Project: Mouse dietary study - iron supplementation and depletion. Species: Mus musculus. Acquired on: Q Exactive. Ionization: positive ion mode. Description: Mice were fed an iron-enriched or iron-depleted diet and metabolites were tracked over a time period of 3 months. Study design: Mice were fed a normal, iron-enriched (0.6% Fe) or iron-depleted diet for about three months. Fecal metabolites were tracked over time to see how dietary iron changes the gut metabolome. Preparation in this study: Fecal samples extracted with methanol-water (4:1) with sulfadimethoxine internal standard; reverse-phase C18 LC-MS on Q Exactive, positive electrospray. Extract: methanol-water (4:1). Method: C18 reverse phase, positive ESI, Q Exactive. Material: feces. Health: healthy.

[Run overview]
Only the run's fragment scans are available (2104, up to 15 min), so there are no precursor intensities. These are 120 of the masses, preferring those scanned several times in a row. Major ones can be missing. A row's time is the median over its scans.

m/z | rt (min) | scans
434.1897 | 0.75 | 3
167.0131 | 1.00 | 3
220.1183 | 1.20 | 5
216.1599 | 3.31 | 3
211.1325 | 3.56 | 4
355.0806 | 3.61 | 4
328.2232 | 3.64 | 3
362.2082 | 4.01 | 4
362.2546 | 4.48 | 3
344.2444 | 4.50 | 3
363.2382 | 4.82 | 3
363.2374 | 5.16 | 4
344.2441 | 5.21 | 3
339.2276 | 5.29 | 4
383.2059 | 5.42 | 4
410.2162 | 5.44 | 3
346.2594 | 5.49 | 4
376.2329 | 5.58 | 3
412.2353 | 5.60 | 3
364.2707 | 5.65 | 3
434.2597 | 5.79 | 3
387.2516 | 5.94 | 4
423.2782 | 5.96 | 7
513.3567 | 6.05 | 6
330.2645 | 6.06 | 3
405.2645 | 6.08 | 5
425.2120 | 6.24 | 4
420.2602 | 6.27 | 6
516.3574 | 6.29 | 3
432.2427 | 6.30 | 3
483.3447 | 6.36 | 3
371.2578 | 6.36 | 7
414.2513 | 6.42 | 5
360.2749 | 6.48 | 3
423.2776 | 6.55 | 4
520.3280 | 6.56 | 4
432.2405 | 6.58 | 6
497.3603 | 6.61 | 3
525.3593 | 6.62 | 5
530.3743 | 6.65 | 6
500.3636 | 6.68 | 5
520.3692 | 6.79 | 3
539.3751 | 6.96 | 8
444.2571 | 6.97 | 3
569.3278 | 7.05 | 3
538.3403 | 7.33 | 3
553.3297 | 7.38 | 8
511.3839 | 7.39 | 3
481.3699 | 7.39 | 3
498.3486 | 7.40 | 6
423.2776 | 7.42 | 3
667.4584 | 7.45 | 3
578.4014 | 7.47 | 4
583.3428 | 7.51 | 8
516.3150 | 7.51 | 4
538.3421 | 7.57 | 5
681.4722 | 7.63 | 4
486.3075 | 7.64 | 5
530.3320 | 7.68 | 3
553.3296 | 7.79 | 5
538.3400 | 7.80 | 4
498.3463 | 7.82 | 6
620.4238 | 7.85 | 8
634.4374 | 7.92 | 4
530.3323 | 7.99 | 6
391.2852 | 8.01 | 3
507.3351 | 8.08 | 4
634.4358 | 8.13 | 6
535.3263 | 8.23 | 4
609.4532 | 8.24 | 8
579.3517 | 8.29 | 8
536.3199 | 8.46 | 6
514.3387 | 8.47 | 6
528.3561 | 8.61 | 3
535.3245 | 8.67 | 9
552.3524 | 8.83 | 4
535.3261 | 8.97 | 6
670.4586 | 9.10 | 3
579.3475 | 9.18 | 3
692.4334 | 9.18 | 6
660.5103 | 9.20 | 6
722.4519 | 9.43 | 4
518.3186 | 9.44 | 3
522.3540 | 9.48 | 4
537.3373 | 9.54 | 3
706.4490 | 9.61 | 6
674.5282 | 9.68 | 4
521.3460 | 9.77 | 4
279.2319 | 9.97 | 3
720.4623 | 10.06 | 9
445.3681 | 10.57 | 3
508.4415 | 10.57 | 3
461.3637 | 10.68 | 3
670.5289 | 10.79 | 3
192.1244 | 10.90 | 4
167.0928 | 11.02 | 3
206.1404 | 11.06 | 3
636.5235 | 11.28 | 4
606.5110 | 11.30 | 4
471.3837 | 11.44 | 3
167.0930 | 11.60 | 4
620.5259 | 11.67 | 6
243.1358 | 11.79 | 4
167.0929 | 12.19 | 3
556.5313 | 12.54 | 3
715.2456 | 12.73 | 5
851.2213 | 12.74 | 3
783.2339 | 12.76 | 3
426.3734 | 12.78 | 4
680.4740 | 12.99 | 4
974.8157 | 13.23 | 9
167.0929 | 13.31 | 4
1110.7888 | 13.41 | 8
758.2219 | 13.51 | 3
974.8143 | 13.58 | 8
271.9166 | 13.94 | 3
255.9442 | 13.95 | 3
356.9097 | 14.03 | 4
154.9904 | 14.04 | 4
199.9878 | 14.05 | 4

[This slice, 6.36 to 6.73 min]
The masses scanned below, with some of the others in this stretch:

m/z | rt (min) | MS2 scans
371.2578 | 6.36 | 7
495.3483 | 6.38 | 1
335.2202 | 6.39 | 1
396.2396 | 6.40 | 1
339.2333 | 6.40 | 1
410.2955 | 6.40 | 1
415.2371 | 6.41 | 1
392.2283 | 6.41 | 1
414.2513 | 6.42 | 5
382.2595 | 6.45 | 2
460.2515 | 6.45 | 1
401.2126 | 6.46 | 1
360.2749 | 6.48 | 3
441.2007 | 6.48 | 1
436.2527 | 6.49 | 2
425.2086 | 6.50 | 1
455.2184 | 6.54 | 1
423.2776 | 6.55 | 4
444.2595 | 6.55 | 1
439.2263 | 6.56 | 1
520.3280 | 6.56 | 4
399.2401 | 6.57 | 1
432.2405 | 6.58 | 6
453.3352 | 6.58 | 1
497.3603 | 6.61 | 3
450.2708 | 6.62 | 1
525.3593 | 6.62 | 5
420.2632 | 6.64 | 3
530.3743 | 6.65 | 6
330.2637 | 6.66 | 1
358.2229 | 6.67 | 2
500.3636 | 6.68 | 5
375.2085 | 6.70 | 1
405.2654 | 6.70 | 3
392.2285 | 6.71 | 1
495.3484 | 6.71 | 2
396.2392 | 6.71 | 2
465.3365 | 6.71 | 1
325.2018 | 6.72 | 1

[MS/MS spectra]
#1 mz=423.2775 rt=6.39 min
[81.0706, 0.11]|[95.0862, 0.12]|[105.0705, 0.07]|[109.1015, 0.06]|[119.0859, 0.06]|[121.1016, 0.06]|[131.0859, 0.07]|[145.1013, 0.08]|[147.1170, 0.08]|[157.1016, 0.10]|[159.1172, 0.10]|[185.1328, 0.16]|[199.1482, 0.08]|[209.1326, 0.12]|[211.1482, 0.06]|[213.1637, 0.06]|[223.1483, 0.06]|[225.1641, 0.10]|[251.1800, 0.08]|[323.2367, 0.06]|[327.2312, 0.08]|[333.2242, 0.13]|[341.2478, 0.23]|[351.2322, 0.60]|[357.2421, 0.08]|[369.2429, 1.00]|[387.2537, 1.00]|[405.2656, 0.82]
Fragments: 405.2656 C24H37O5+, 387.2537 C24H35O4+, 369.2429 C24H33O3+, 351.2322 C24H31O2+, 341.2478 C23H33O2+, 185.1328 C14H17+. Ion C24H39O6+, likely [M+H]+ of C24H38O6; structure open. (p = 0.89).
Structure candidates for C24H38O6 [M+H]+, most likely first:
  CC(CCC(=O)O)C1CCC2C3C(O)CC4CC(O)CCC4(C)C3C(=O)C(O)C12C 0.17
  CC(CCC(=O)O)C1CCC2C3C(=O)C(O)C4CC(O)CCC4(C)C3CC(O)C12C 0.13
  none of these 0.70

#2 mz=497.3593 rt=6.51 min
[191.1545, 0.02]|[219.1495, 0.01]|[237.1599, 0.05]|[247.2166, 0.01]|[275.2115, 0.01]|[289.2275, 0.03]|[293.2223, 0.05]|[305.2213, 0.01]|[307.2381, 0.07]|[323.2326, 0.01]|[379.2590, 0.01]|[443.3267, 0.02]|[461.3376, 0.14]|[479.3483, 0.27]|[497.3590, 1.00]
Fragments: 479.3483 C27H47N2O5+, 461.3376 C27H45N2O4+. Ion C27H49N2O6+, likely [M+H]+ of C27H48N2O6; structure open. (p = 0.70)

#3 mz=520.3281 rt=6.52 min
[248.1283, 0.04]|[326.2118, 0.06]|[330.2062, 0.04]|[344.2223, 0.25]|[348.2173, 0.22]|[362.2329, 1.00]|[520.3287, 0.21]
Tentative formulas, best first: C29H46NO7+, score 0.83. If C29H46NO7+: assigned ions: 362.2329 C21H32NO4+, 344.2223 C21H30NO3+.

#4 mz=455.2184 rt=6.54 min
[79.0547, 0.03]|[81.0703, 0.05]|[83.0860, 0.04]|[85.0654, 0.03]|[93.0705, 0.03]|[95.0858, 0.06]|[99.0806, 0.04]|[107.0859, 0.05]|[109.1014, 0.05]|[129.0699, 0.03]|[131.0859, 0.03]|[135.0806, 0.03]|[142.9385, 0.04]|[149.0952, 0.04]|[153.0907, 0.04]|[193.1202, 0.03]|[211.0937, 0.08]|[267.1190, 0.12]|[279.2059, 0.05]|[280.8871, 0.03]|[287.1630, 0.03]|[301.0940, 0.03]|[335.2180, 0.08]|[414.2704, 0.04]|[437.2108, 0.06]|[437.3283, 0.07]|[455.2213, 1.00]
Fragments with one fitting formula: 109.1014 C8H13+, 107.0859 C8H11+, 95.0858 C7H11+, 83.0860 C6H11+, 81.0703 C6H9+.

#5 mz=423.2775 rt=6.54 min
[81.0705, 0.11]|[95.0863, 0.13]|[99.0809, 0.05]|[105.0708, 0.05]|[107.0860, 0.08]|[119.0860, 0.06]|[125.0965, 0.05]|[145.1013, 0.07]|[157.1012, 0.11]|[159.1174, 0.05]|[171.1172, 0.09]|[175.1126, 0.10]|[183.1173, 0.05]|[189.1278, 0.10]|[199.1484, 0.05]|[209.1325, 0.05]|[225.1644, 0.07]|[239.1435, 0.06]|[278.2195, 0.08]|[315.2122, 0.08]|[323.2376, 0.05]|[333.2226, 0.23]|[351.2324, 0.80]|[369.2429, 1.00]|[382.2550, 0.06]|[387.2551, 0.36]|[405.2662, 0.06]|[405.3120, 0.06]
Fragments with one fitting formula: 171.1172 C13H15+, 157.1012 C12H13+, 107.0860 C8H11+, 95.0863 C7H11+, 81.0705 C6H9+. Tentative formulas, best first: C25H35N4O2+, score 0.10.

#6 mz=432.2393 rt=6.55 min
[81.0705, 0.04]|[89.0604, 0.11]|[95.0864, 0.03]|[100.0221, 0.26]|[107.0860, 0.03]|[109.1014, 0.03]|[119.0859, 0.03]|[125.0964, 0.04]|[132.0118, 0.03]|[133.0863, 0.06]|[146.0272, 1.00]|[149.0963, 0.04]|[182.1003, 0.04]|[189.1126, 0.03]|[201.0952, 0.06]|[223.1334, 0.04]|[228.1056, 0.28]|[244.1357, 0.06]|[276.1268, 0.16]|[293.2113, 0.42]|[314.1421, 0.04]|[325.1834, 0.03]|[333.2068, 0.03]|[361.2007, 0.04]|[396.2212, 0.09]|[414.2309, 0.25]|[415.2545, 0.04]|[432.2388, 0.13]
Losses from the precursor: H2O to 414.2309. Ion C21H38NO6S+, likely [M+H]+ of C21H37NO6S; structure open. This scan alone may not settle the call. (p = 0.75).
Structure candidates for C21H37NO6S [M+H]+, most likely first:
  CCCCCC(O)C(C=CC(=O)CCCCCCCC(=O)O)SCC(N)C(=O)O (in silico) 0.09
  CCCCCC1OC1C(CC(=O)CCCCCCCC(=O)O)SCC(N)C(=O)O (in silico) 0.05
  none of these 0.86

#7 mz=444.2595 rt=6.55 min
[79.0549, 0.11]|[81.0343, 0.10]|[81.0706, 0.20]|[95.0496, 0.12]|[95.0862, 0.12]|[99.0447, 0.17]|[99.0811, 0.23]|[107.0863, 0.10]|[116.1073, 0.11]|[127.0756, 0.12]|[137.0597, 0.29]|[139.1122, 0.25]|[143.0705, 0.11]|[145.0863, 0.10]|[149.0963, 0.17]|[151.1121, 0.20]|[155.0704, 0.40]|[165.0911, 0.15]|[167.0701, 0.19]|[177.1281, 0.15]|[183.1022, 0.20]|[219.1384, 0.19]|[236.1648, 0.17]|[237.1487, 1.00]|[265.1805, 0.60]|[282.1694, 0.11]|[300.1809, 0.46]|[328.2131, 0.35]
Tentative formulas, best first: C22H38NO8+, score 0.81. If C22H38NO8+: fragment formulas: 265.1805 C16H25O3+, 237.1487 C14H21O3+.

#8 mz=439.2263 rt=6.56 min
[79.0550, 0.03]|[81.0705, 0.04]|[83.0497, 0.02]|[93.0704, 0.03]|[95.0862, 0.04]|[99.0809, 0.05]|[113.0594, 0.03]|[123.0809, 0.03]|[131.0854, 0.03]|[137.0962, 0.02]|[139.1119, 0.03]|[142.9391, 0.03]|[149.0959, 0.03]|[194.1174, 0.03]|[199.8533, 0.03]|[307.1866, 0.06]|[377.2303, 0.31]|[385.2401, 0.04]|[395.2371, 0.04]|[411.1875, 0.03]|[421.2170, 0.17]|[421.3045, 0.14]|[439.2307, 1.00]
Losses from the precursor: H2O to 421.2170, CO2 to 395.2371. Fragments with one fitting formula: 131.0854 C10H11+, 99.0809 C6H11O+, 95.0862 C7H11+, 81.0705 C6H9+, 79.0550 C6H7+.

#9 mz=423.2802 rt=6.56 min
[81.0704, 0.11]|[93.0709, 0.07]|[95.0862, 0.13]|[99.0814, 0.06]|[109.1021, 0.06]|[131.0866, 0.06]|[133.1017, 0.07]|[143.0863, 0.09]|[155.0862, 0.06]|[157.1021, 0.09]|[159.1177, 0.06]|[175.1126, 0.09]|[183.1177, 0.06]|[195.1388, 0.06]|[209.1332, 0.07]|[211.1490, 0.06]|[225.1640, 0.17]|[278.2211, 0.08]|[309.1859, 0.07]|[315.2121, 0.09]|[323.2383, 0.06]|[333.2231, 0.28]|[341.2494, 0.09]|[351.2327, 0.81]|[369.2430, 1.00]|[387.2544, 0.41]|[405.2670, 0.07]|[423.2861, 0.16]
Fragments with one fitting formula: 157.1021 C12H13+, 143.0863 C11H11+, 133.1017 C10H13+, 95.0862 C7H11+, 81.0704 C6H9+.

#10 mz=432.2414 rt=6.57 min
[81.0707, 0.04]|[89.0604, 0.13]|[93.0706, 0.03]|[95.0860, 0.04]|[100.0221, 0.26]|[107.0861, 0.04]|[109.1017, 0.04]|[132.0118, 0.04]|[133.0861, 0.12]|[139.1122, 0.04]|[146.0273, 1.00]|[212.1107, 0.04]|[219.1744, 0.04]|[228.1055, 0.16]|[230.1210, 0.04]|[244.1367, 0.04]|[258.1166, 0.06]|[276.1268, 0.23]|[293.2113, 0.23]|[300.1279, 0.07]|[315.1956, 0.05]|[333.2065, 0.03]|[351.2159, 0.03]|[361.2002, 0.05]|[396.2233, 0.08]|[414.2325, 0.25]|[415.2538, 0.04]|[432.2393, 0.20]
Losses from the precursor: H2O to 414.2325. Ion C21H38NO6S+, likely [M+H]+ of C21H37NO6S; structure open. This scan alone may not settle the call. (p = 0.83).
Structure candidates for C21H37NO6S [M+H]+, most likely first:
  CCCCCC(O)C(C=CC(=O)CCCCCCCC(=O)O)SCC(N)C(=O)O (in silico) 0.10
  CCCCCC1OC1C(CC(=O)CCCCCCCC(=O)O)SCC(N)C(=O)O (in silico) 0.06
  none of these 0.84

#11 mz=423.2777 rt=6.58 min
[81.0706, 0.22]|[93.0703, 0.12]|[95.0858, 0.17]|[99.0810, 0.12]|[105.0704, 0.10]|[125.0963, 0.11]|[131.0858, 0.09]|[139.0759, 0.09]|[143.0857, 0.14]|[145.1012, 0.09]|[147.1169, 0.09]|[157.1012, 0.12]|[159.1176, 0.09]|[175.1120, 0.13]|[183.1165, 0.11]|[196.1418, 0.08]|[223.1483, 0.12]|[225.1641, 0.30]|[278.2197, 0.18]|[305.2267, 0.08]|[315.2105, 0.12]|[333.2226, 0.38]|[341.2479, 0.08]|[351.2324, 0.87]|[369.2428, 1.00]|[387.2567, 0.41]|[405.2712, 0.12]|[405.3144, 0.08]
Losses from the precursor: 2 H2O to 387.2567. Fragments with one fitting formula: 143.0857 C11H11+, 99.0810 C6H11O+, 95.0858 C7H11+, 93.0703 C7H9+, 81.0706 C6H9+.

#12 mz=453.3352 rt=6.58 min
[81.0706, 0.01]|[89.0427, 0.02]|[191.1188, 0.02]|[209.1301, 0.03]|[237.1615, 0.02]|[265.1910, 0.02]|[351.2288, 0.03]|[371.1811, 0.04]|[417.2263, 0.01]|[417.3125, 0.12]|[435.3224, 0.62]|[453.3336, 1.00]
Assigned ions: 435.3224 C25H43N2O4+, 417.3125 C25H41N2O3+, 351.2288 C19H31N2O4+, 209.1301 C11H17N2O2+. Ion formula probably C25H45N2O5+. (p = 0.74)

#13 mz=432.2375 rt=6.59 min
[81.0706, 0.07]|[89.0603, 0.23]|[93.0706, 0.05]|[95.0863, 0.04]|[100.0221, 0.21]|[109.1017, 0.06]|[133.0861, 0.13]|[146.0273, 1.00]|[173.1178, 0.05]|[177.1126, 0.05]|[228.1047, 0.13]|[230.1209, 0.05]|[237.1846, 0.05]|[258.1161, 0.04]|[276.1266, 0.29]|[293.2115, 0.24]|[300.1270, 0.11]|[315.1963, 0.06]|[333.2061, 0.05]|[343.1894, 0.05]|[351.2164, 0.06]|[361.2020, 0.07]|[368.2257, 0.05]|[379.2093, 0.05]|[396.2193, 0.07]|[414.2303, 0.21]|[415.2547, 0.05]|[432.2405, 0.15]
Fragments with one fitting formula: 109.1017 C8H13+, 93.0706 C7H9+, 89.0603 C4H9O2+, 81.0706 C6H9+.

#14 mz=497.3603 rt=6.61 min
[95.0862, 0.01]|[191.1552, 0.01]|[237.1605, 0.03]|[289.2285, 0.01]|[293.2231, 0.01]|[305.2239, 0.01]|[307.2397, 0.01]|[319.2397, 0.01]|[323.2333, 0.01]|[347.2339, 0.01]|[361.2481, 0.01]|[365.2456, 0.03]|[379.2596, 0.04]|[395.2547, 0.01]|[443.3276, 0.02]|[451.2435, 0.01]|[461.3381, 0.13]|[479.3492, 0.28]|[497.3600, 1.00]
Losses from the precursor: H2O to 479.3492. Ion formula probably C27H49N2O6+. This scan alone may not settle the call. (p = 0.70)

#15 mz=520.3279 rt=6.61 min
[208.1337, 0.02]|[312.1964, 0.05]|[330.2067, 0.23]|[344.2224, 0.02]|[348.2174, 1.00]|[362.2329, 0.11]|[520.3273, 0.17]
Tentative formulas, best first: C29H46NO7+, score 0.85. If C29H46NO7+: assigned ions: 362.2329 C21H32NO4+, 348.2174 C20H30NO4+, 330.2067 C20H28NO3+.

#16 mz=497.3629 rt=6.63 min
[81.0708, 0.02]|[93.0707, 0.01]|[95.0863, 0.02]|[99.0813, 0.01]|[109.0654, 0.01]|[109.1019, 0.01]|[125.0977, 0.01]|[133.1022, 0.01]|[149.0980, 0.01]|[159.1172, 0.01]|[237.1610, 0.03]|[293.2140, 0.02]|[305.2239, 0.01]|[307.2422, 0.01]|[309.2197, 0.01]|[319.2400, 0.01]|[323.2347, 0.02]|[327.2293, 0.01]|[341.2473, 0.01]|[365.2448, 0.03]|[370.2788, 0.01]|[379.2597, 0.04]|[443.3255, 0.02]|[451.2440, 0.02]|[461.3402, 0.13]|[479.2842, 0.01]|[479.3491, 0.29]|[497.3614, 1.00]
Fragments with one fitting formula: 95.0863 C7H11+, 81.0708 C6H9+. Tentative formulas, best first: C25H54O7P+, score 0.15; C30H50NaO4+, score 0.09.

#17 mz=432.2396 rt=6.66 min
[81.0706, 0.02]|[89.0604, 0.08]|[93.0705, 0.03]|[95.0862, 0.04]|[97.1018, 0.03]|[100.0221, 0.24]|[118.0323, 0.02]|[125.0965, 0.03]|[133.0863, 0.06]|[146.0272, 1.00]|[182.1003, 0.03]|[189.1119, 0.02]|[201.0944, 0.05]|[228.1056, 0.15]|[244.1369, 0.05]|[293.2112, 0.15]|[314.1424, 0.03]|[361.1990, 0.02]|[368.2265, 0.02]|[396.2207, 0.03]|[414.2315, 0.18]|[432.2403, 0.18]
Losses from the precursor: H2O to 414.2315. Fragments with one fitting formula: 89.0604 C4H9O2+. Tentative formulas, best first: C19H39NNaO6S+, score 0.19.

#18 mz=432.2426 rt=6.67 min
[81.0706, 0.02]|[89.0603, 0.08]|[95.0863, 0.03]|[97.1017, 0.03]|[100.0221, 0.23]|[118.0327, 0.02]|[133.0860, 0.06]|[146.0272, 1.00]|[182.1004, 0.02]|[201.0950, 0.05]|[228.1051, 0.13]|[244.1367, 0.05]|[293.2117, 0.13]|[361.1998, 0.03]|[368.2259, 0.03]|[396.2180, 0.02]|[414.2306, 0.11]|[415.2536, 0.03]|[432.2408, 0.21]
Ion formula probably C21H38NO6S+. This scan alone may not settle the call. (p = 0.73).
Structure candidates for C21H37NO6S [M+H]+, most likely first:
  CCCCCC(O)C(C=CC(=O)CCCCCCCC(=O)O)SCC(N)C(=O)O (in silico) 0.08
  CCCCCC1OC1C(CC(=O)CCCCCCCC(=O)O)SCC(N)C(=O)O (in silico) 0.04
  none of these 0.88

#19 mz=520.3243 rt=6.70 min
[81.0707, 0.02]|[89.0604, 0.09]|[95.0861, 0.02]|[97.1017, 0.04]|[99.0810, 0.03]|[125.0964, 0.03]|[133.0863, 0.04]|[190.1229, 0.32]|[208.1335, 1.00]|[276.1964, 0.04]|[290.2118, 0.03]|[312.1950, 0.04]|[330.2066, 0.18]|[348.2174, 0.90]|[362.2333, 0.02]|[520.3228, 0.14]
Fragments with one fitting formula: 89.0604 C4H9O2+. Tentative formulas, best first: C27H47NNaO7+, score 0.16.

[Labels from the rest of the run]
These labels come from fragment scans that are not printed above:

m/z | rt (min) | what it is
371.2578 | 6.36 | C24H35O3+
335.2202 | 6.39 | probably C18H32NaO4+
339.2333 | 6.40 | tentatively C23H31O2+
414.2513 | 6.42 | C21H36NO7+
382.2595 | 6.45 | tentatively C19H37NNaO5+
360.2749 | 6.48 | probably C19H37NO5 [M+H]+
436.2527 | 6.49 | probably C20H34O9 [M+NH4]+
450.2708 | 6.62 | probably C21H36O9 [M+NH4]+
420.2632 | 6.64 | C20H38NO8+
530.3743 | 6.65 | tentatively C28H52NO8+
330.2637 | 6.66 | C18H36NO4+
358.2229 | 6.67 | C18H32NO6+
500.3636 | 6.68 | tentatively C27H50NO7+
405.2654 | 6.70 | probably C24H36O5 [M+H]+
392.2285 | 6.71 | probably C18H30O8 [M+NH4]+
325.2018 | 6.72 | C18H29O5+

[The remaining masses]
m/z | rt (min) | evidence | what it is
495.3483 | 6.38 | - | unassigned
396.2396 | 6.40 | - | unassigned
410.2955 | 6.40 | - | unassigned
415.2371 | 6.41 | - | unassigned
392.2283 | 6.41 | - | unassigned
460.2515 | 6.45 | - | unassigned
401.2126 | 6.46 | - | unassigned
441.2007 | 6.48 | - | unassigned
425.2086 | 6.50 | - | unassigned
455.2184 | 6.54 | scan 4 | unassigned
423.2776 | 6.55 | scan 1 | probably C24H38O6 [M+H]+
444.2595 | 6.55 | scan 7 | unassigned
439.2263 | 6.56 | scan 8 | unassigned
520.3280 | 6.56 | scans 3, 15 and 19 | unassigned
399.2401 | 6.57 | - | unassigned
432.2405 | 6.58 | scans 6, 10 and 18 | probably C21H37NO6S [M+H]+
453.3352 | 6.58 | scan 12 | tentatively C25H45N2O5+
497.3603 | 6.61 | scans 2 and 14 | probably C27H48N2O6 [M+H]+
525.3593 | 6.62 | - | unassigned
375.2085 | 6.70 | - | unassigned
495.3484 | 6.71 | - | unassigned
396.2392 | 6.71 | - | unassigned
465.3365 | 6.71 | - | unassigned